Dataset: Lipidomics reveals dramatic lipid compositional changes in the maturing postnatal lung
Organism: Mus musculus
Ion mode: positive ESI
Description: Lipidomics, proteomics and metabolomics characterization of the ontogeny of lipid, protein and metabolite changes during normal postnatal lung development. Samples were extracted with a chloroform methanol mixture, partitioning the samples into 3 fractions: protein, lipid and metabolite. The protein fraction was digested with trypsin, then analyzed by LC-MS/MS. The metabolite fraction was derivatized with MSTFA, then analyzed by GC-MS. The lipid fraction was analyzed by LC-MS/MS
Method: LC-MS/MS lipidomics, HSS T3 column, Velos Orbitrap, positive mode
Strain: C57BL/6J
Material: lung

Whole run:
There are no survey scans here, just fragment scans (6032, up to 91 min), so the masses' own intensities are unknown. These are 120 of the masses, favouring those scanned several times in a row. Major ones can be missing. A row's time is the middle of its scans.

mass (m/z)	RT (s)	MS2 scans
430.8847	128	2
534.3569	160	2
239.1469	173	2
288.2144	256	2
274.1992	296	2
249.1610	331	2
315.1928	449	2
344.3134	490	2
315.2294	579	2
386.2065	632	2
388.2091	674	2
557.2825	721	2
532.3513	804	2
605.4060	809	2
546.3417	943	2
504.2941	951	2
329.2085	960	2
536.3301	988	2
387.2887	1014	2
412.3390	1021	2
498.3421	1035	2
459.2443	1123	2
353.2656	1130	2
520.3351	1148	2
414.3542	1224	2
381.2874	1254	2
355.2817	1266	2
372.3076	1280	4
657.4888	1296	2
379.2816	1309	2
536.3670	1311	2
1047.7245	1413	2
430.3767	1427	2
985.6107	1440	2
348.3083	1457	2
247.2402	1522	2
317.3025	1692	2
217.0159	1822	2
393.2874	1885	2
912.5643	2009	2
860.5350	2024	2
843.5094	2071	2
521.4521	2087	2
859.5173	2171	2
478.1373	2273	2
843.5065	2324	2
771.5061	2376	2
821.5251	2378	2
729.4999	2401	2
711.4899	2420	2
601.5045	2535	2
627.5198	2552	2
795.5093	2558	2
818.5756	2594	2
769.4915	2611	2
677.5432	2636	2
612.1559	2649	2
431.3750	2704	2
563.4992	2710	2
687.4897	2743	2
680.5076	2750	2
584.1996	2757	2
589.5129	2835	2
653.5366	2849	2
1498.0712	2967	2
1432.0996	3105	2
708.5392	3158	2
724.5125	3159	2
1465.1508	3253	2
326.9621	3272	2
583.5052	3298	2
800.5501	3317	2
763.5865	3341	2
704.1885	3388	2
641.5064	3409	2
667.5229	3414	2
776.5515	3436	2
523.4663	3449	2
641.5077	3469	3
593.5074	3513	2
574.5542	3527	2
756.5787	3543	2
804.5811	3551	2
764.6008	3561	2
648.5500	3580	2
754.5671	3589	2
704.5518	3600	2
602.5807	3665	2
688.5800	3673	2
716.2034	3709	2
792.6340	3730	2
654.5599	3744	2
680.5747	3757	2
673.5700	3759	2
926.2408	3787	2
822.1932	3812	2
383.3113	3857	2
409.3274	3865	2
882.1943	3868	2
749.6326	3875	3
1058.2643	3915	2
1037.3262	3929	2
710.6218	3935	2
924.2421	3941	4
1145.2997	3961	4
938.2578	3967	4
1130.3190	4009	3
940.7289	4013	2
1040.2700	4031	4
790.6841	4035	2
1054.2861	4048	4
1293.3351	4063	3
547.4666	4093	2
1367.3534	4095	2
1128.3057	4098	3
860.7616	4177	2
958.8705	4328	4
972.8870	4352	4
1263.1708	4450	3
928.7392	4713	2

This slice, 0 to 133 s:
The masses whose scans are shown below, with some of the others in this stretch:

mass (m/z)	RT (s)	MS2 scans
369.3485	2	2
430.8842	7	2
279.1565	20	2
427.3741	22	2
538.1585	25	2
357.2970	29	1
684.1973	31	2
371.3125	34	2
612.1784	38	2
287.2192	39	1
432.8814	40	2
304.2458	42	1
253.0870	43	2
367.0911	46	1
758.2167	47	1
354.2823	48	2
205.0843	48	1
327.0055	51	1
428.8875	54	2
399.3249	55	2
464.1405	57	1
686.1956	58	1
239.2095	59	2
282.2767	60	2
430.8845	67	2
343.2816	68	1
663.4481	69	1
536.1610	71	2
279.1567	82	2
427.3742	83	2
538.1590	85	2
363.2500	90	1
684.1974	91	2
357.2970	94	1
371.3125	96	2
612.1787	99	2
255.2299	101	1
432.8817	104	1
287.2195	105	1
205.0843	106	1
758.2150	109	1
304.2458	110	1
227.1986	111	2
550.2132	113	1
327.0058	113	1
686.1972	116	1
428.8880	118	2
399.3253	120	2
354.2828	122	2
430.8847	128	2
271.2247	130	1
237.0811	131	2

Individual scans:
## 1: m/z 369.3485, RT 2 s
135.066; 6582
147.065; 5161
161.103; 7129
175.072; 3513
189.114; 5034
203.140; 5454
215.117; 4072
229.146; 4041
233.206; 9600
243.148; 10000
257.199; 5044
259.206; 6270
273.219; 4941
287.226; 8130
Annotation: Ion formula C27H45+; adduct and structure open. This scan alone may not settle the call. Some main peaks are unassigned, so the spectrum may be mixed.

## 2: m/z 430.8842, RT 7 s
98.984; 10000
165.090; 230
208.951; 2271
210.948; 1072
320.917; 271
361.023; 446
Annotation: Likely inorganic or metal-containing ion. Estimated probability 0.80.

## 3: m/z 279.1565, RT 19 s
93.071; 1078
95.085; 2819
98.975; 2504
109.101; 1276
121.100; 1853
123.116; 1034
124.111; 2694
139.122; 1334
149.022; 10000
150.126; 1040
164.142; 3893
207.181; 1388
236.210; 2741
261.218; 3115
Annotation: Ion C16H23O4+, likely [M+H]+ of C16H22O4; structure open.

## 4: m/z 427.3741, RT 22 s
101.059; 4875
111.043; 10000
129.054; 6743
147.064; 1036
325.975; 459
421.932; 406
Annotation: Ion C26H51O4+, likely [M+H]+ of C26H50O4; structure open. Estimated probability 0.99.
Possible structures for C26H50O4 [M+H]+ (probability):
bis(8-methylnonyl) hexanedioate, CC(C)CCCCCCCOC(=O)CCCCC(=O)OCCCCCCCC(C)C, p=0.21
didecyl hexanedioate, CCCCCCCCCCOC(=O)CCCCC(=O)OCCCCCCCCCC, p=0.08
bis(5-methyl-2-propan-2-ylhexyl) hexanedioate, CC(C)CCC(COC(=O)CCCCC(=O)OCC(CCC(C)C)C(C)C)C(C)C, p=0.03
something else, p=0.68
Fragment ions:
147.064 C6H11O4+
129.054 C6H9O3+
111.043 C6H7O2+
101.059 C5H9O2+

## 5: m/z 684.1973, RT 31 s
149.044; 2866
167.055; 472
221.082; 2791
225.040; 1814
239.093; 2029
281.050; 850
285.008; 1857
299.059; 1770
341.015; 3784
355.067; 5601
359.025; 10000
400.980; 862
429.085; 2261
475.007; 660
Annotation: Likely siloxane background ion. Estimated probability 0.95.

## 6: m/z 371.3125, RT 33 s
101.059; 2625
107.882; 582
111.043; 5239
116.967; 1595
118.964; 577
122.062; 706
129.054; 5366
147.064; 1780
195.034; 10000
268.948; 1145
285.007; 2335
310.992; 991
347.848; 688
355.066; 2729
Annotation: Ion formula C22H43O4+; adduct and structure open. Some main peaks are unassigned, so the spectrum may be mixed.

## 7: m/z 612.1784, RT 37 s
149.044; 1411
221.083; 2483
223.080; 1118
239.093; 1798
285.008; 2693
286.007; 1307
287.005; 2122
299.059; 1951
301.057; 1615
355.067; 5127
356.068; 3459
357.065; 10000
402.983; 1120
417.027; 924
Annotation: Likely siloxane background ion. Estimated probability 0.95.

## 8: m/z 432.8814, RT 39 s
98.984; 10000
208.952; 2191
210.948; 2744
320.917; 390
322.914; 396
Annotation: Likely inorganic or metal-containing ion. Estimated probability 0.80.

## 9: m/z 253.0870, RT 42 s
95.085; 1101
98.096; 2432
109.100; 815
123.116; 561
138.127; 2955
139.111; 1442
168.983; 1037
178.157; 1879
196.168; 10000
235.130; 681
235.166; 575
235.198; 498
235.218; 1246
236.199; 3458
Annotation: By mass alone: 139.111 C9H15O+, 123.116 C9H15+, 109.100 C8H13+, 95.085 C7H11+. Formula: undetermined. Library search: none.

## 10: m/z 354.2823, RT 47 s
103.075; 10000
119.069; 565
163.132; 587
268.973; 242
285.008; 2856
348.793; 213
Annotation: Tentative composition C17H40NO6+. Estimated probability 0.68. Class: Organooxygen compounds.
Possible structures for C17H36O6 [M+NH4]+ (probability):
CCCCOCCOCCOCOCCOCCOCCCC, p=0.31
something else, p=0.69
Fragment ions:
163.132 C8H19O3+
119.069 C5H11O3+
103.075 C5H11O2+

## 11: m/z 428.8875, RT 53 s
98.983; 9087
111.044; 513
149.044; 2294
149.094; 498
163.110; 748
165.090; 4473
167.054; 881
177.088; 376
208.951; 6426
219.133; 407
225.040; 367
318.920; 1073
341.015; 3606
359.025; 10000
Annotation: Ion formula C9H16Cl6O4P+; adduct and structure open.

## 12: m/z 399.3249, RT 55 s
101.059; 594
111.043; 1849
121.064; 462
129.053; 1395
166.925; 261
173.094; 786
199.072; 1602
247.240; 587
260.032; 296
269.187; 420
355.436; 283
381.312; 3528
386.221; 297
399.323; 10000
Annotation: By mass alone: 129.053 C6H9O3+, 121.064 C8H9O+, 111.043 C6H7O2+, 101.059 C5H9O2+. Formula: undetermined. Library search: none.

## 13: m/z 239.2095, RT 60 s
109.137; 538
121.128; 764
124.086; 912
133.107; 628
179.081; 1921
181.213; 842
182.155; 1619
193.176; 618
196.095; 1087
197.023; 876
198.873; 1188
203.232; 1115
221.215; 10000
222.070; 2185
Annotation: Ion formula C14H27N2O+; adduct and structure open. This scan alone may not settle the call. Some main peaks are unassigned, so the spectrum may be mixed.

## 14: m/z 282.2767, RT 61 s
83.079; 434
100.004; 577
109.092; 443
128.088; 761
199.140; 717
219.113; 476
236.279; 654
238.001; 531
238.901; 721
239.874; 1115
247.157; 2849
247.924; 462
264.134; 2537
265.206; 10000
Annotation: Tentative composition C18H36NO+. Some main peaks are unassigned, so the spectrum may be mixed.

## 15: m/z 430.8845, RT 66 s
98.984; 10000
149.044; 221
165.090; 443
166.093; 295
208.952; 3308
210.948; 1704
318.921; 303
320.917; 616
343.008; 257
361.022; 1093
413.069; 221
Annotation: Likely inorganic or metal-containing ion. Estimated probability 0.80.

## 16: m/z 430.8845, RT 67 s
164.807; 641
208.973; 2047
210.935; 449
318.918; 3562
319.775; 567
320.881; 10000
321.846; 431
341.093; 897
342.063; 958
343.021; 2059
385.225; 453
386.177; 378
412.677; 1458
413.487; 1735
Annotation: Likely inorganic or metal-containing ion. This scan alone may not settle the call. Estimated probability 0.78.

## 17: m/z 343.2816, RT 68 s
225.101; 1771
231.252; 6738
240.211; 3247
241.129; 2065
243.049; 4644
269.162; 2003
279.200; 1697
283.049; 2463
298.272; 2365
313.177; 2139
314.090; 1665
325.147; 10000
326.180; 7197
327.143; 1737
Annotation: Formula: undetermined. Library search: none.

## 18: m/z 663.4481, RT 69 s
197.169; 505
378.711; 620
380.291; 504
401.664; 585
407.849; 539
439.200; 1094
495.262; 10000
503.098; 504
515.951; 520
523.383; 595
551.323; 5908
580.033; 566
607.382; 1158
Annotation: [M+H]+ of C42H63O4P; probably Tris(2,4-di-tert-butylphenyl)phosphate, CC(C)(C)c1ccc(OP(=O)(Oc2ccc(C(C)(C)C)cc2C(C)(C)C)Oc2ccc(C(C)(C)C)cc2C(C)(C)C)c(C(C)(C)C)c1 or a near isomer. Estimated probability 0.74.
Possible structures for C42H63O4P [M+H]+ (probability):
Tris(2,4-di-tert-butylphenyl)phosphate, CC(C)(C)c1ccc(OP(=O)(Oc2ccc(C(C)(C)C)cc2C(C)(C)C)Oc2ccc(C(C)(C)C)cc2C(C)(C)C)c(C(C)(C)C)c1, p=0.39
tris(3,5-ditert-butylphenyl) phosphate, CC(C)(C)c1cc(OP(=O)(Oc2cc(C(C)(C)C)cc(C(C)(C)C)c2)Oc2cc(C(C)(C)C)cc(C(C)(C)C)c2)cc(C(C)(C)C)c1, p=0.04
something else, p=0.57
Fragment ions:
551.323 C34H48O4P+
495.262 C30H40O4P+
439.200 C26H32O4P+

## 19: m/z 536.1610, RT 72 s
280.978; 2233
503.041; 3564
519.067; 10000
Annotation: Likely siloxane background ion. This scan alone may not settle the call. Estimated probability 0.93.

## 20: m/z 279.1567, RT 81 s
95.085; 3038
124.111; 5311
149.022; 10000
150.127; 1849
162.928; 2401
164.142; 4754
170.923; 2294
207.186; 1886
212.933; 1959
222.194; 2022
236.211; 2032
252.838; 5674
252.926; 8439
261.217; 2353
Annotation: Ion C16H23O4+, likely [M+H]+ of C16H22O4; structure open.

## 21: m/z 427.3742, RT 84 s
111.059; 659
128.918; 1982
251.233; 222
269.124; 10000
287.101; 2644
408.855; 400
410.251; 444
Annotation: Ion formula C26H51O4+; adduct and structure open. This scan alone may not settle the call. Some main peaks are unassigned, so the spectrum may be mixed.

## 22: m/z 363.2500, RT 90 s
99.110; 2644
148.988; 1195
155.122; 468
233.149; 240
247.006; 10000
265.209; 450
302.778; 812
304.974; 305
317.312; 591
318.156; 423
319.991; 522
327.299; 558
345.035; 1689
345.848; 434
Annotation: Tentative composition C22H35O4+. This scan alone may not settle the call. Some main peaks are unassigned, so the spectrum may be mixed.

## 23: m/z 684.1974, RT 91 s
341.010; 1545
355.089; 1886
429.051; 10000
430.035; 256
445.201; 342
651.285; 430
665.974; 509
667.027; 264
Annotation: Likely siloxane background ion. This scan alone may not settle the call. Estimated probability 0.93.

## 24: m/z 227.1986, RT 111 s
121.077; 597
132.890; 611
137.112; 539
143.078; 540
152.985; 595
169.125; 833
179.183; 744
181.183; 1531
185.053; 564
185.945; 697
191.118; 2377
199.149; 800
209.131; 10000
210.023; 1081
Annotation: Ion formula C14H27O2+; adduct and structure open. This scan alone may not settle the call. Some main peaks are unassigned, so the spectrum may be mixed.

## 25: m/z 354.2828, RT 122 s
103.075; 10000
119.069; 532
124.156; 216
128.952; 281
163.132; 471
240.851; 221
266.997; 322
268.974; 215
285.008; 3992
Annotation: By mass alone: 119.069 C5H11O3+, 103.075 C5H11O2+. Formula: undetermined. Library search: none.

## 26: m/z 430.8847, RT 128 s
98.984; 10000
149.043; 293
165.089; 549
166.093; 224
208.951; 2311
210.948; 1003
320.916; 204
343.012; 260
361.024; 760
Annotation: Likely inorganic or metal-containing ion. Estimated probability 0.80.

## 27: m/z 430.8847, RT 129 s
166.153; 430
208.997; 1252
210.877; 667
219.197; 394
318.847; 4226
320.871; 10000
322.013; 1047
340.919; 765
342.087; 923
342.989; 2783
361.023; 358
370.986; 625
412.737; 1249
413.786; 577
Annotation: Likely inorganic or metal-containing ion. This scan alone may not settle the call. Estimated probability 0.78.

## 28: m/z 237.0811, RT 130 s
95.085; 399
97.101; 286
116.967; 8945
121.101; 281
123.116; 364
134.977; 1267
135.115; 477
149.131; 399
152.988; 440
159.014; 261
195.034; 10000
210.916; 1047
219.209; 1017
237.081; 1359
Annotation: Likely inorganic or metal-containing ion. Estimated probability 0.93.

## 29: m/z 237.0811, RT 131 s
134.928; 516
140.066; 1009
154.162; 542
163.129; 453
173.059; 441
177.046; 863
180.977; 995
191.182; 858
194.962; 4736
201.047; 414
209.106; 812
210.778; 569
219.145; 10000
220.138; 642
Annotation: Likely inorganic or metal-containing ion. This scan alone may not settle the call. Estimated probability 0.91.

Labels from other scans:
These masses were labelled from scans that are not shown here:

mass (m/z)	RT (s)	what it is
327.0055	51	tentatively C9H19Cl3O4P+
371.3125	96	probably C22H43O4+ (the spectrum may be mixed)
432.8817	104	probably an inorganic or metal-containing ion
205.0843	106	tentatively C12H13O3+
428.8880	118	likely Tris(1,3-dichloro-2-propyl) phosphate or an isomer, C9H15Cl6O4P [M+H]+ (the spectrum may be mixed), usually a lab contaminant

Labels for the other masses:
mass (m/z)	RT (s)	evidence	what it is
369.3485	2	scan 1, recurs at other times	probably C27H45+ (the spectrum may be mixed) (perhaps background, or a peak's tail)
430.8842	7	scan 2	probably an inorganic or metal-containing ion
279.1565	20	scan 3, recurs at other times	probably C16H22O4 [M+H]+ (perhaps background, or a peak's tail)
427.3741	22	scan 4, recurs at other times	probably C26H50O4 [M+H]+ (perhaps background, or a peak's tail)
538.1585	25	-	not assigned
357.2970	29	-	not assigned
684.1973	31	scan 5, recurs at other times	probably a siloxane background ion (perhaps background, or a peak's tail)
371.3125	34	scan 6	probably C22H43O4+ (the spectrum may be mixed)
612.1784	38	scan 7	probably a siloxane background ion
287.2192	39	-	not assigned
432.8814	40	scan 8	probably an inorganic or metal-containing ion
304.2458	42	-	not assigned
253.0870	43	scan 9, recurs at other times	not assigned (perhaps background, or a peak's tail)
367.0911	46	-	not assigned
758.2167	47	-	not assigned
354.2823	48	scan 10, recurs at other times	tentatively C17H40NO6+ (perhaps background, or a peak's tail)
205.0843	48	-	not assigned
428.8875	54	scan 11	probably C9H16Cl6O4P+
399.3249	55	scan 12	not assigned
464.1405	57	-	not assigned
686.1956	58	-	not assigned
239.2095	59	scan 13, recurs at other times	probably C14H27N2O+ (the spectrum may be mixed) (perhaps background, or a peak's tail)
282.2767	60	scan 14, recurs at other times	tentatively C18H36NO+ (the spectrum may be mixed) (perhaps background, or a peak's tail)
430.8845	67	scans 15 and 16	probably an inorganic or metal-containing ion
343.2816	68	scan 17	not assigned
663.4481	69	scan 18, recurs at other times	likely Tris(2,4-di-tert-butylphenyl)phosphate or an isomer, C42H63O4P [M+H]+, usually a lab contaminant (perhaps background, or a peak's tail)
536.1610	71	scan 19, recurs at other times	probably a siloxane background ion (perhaps background, or a peak's tail)
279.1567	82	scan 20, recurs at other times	probably C16H22O4 [M+H]+ (perhaps background, or a peak's tail)
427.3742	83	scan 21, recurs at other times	probably C26H51O4+ (the spectrum may be mixed) (perhaps background, or a peak's tail)
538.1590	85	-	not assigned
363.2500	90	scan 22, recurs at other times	tentatively C22H35O4+ (the spectrum may be mixed) (perhaps background, or a peak's tail)
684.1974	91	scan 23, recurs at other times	probably a siloxane background ion (perhaps background, or a peak's tail)
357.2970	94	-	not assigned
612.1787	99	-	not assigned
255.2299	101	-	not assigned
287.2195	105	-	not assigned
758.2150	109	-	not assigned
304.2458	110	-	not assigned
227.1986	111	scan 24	probably C14H27O2+ (the spectrum may be mixed)
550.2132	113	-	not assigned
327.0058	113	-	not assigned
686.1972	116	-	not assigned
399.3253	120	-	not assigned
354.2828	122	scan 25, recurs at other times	not assigned (perhaps background, or a peak's tail)
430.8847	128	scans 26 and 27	probably an inorganic or metal-containing ion
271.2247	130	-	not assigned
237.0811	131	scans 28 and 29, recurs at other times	probably an inorganic or metal-containing ion (perhaps background, or a peak's tail)